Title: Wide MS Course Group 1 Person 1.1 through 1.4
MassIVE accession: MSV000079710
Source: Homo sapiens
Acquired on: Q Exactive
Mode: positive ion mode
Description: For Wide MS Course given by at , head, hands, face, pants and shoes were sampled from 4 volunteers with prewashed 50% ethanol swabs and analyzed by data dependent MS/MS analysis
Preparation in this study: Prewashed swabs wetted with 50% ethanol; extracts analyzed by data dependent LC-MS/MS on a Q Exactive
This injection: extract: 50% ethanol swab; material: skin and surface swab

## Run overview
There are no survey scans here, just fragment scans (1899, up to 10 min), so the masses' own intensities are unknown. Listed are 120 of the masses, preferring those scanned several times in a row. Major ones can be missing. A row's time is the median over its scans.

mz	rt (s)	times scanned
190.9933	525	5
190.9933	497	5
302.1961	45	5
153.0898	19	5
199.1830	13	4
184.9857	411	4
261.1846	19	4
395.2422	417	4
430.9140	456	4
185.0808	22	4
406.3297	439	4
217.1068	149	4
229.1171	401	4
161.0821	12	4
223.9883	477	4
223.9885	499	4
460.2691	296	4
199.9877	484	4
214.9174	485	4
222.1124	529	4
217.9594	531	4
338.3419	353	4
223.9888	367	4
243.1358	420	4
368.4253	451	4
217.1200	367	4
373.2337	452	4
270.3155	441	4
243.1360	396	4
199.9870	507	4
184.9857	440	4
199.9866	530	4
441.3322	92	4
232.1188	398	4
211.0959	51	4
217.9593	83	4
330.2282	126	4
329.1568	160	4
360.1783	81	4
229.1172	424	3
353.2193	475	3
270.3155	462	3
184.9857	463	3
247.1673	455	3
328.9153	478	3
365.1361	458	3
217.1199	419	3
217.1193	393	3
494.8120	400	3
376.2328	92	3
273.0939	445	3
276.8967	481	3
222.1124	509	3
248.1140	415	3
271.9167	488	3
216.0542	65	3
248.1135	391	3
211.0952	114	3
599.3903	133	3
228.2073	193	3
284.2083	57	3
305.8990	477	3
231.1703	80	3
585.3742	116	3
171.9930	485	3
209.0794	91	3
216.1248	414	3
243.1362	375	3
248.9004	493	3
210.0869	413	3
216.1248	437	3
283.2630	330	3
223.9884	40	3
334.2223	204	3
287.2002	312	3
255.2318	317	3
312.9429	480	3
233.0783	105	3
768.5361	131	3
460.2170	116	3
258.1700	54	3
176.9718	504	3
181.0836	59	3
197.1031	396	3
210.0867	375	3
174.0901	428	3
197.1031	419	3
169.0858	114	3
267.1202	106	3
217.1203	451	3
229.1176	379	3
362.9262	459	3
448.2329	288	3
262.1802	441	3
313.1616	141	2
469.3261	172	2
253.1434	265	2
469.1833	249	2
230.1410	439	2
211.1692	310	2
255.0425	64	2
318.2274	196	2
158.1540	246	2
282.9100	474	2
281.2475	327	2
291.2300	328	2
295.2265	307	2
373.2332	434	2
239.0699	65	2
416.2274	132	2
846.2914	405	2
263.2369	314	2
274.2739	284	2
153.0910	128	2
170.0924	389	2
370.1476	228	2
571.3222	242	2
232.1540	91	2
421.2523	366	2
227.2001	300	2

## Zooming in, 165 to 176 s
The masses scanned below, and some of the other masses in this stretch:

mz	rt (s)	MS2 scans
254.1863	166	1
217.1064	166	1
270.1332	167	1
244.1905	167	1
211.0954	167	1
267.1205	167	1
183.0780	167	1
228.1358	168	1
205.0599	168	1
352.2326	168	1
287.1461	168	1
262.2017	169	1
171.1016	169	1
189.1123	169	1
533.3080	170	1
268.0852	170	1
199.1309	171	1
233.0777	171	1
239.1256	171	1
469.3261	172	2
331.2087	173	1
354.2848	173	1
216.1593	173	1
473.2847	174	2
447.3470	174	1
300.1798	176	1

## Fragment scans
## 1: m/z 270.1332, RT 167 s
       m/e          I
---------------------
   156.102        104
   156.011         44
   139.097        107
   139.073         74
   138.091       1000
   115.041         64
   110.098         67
Neutral losses: C5H8O4 to 138.091. Tentative formulas, best first: C13H20NO5+ 0.53. Under C13H20NO5+: assigned product ions: 156.102 C8H14NO2+, 138.091 C8H12NO+. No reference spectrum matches.

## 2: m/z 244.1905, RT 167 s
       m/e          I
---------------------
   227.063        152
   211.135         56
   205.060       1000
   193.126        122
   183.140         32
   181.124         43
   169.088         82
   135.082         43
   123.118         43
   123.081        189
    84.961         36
Ion formula probably C13H26NO3+. Some main peaks are unassigned, so the spectrum may be mixed.

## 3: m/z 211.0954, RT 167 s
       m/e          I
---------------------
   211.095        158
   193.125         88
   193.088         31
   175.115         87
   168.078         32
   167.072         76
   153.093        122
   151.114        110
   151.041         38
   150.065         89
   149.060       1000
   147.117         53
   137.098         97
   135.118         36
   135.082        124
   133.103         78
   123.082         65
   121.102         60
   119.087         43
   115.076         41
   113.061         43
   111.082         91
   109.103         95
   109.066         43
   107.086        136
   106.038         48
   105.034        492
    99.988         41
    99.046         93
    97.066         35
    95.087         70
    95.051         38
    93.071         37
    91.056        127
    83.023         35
C11H15O4+; most likely C11H14O4 as [M+H]+. No structure assigned. (p = 0.88). Likely class: Benzene and substituted derivatives. This scan alone may not settle the call.
Structure candidates for C11H14O4 [M+H]+, most likely first: 2-(2-Hydroxyethoxy)ethyl benzoate, O=C(OCCOCCO)c1ccccc1: 0.45; something else: 0.55
Peak assignments: 95.087 = C7H11+ loss of C4H4O4; 105.034 = C7H5O+ loss of C4H10O3; 107.086 = C8H11+ loss of C3H4O4; 109.066 = C7H9O+ loss of C4H6O3; 113.061 = C6H9O2+ loss of C5H6O2; 115.076 = C6H11O2+ loss of C5H4O2; 121.102 = C9H13+ loss of C2H2O4; 123.082 = C8H11O+ loss of C3H4O3; 149.060 = C9H9O2+ loss of C2H6O2; 211.095 = precursor

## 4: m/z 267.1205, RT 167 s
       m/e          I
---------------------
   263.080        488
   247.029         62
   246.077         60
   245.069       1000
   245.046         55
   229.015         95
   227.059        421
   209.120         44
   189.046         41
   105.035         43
Ion formula probably C12H20NaO5+. This scan alone may not settle the call. Some main peaks are unassigned, so the spectrum may be mixed.

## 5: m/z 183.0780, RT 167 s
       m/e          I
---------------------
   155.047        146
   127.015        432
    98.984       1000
[M+H]+ of C6H15O4P; probably Triethyl phosphate, CCOP(=O)(OCC)OCC or a near isomer. (p = 0.76). Likely class: Organic phosphoric acids and derivatives.
Structure candidates for C6H15O4P [M+H]+, most likely first: Triethyl phosphate, CCOP(=O)(OCC)OCC: 0.49; something else: 0.51
Peak assignments: 98.984 = H4O4P+ loss of C6H12; 127.015 = C2H8O4P+ loss of C4H8; 155.047 = C4H12O4P+ loss of C2H4

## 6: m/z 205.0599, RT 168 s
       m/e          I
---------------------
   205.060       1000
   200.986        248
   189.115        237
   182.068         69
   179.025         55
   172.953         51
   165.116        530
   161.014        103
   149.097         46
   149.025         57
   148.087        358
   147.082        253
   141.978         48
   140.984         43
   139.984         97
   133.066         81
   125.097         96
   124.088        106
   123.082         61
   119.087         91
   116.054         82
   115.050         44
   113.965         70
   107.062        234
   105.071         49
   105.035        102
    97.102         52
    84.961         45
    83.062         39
Comes out with scan 5, and the two masses fit one molecule, C6H15O4P, as [M+H]+ there and [M+Na]+ here. The ion is then C6H15NaO4P+.

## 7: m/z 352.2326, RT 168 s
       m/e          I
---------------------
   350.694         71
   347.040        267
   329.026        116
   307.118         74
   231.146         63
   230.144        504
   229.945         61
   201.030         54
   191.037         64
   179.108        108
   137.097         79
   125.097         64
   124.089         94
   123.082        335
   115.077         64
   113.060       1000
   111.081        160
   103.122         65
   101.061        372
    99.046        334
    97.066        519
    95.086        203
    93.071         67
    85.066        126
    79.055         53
C16H34NO7+; most likely C16H30O7 as [M+NH4]+. No structure assigned. Some main peaks are unassigned, so the spectrum may be mixed.

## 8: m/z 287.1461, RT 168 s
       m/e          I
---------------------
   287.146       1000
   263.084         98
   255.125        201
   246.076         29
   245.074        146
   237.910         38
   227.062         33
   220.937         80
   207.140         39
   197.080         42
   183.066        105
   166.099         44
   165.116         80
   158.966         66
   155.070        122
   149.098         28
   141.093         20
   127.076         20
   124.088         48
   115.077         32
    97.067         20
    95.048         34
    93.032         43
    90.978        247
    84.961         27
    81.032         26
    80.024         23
Small ions: 80.024 C3H2N3+. No confident formula. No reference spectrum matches.

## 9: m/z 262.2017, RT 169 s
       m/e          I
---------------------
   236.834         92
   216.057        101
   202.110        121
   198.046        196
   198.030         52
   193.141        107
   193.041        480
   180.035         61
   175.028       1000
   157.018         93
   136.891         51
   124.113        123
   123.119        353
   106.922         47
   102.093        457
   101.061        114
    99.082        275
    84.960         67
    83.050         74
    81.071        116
Ion formula probably C13H28NO4+. This scan alone may not settle the call. Some main peaks are unassigned, so the spectrum may be mixed.

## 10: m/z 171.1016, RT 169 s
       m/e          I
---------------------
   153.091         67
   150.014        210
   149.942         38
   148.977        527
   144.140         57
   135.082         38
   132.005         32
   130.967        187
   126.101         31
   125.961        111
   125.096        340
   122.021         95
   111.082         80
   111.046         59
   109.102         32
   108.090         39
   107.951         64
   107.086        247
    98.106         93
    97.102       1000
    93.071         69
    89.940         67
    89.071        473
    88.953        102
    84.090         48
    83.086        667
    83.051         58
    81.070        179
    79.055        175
C9H15O3+; most likely C9H14O3 as [M+H]+. No structure assigned. (p = 0.76).
Peak assignments: 79.055 = C6H7+ loss of C3H8O3; 81.070 = C6H9+ loss of C3H6O3; 83.086 = C6H11+ loss of C3H4O3; 97.102 = C7H13+ loss of C2H2O3; 107.086 = C8H11+ loss of CH2O2 + H2O; 125.096 = C8H13O+ loss of CH2O2; 153.091 = C9H13O2+ loss of H2O

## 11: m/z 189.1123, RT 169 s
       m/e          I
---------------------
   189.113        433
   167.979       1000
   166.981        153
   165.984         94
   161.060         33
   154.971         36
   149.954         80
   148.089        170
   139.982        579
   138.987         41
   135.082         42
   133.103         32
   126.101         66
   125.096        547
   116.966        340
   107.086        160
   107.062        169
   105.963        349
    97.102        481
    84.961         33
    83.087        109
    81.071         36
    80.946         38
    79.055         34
Ion formula probably C9H17O4+. Some main peaks are unassigned, so the spectrum may be mixed.

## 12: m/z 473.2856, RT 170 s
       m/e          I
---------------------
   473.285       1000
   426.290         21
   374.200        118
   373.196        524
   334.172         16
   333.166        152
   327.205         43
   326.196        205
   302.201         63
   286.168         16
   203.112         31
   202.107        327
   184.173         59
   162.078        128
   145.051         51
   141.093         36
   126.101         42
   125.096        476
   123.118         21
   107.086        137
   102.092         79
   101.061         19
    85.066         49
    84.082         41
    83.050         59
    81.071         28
Small ions: 162.078 C7H8N5+, 145.051 C7H5N4+, 125.096 C8H13O+, 107.086 C8H11+, 102.092 C5H12NO+, 81.071 C6H9+. Tentative formulas, best first: C23H41N2O8+ 0.29. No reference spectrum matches.

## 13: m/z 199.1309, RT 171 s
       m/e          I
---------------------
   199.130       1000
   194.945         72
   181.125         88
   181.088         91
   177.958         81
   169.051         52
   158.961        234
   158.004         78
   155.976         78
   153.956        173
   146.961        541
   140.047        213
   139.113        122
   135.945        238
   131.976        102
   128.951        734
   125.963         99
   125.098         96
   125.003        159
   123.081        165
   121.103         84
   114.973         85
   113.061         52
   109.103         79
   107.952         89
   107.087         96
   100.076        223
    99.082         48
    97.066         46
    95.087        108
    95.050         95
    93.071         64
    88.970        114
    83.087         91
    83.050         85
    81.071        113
Small ions: 123.081 C8H11O+. No confident formula. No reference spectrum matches.

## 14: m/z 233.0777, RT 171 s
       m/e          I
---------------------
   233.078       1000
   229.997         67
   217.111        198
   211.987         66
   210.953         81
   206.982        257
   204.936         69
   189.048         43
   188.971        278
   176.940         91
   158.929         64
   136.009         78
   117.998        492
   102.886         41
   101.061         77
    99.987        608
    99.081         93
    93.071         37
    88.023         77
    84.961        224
Comes out with scan 3, and together they fit one molecule, C11H14O4, as [M+H]+ there and [M+Na]+ here. The ion is then C11H14NaO4+.

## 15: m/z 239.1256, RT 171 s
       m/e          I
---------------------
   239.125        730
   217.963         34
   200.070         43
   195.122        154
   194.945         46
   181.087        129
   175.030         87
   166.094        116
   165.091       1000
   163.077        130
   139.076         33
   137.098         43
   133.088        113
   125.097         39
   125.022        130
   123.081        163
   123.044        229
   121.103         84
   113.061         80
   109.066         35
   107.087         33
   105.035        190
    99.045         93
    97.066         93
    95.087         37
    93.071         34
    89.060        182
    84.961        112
Ion formula probably C11H20NaO4+. This spectrum alone may not be enough to confirm it. (p = 0.67).
Peak assignments: 89.060 = C4H9O2+ loss of C7H11NaO2; 123.044 = C7H7O2+; 123.081 = C8H11O+; 165.091 = C10H13O2+; 239.125 = precursor

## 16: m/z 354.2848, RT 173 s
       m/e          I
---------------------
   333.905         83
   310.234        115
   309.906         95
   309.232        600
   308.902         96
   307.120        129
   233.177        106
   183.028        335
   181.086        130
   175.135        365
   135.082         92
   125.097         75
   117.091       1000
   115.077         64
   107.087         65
Ion formula C17H40NO6+; adduct and structure open. This scan alone may not settle the call.

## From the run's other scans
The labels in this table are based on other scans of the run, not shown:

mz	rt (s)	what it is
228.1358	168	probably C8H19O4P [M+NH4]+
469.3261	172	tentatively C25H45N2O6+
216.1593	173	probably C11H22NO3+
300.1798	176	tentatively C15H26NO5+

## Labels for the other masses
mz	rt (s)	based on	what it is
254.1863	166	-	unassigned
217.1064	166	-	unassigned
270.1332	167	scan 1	unassigned
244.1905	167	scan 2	tentatively C13H26NO3+ (the spectrum may be mixed)
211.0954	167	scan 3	probably C11H14O4 [M+H]+
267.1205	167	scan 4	tentatively C12H20NaO5+ (the spectrum may be mixed)
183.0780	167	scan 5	likely Triethyl phosphate or an isomer, C6H15O4P [M+H]+, usually a lab contaminant
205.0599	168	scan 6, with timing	probably [M+Na]+ of the molecule that gives 183.0780 (likely Triethyl phosphate or an isomer), usually a lab contaminant
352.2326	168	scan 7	probably C16H30O7 [M+NH4]+ (the spectrum may be mixed)
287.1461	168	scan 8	unassigned
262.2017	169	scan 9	tentatively C13H28NO4+ (the spectrum may be mixed)
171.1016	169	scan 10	probably C9H14O3 [M+H]+
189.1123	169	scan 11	tentatively C9H17O4+ (the spectrum may be mixed)
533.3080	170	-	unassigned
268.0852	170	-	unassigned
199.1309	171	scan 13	unassigned
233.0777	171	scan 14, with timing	probably [M+Na]+ of the molecule that gives 211.0954 (C11H14O4)
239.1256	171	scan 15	tentatively C11H20NaO4+
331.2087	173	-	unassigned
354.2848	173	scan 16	probably C17H40NO6+
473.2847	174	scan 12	unassigned
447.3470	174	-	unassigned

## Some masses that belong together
- At 167 s, 2 masses probably come from one molecule, C11H14O4: 211.0954 [M+H]+ and 233.0777 [M+Na]+.
- At 167 s, 2 masses probably come from one molecule, likely Triethyl phosphate or an isomer (C6H15O4P), usually a lab contaminant: 183.0780 [M+H]+ and 205.0599 [M+Na]+.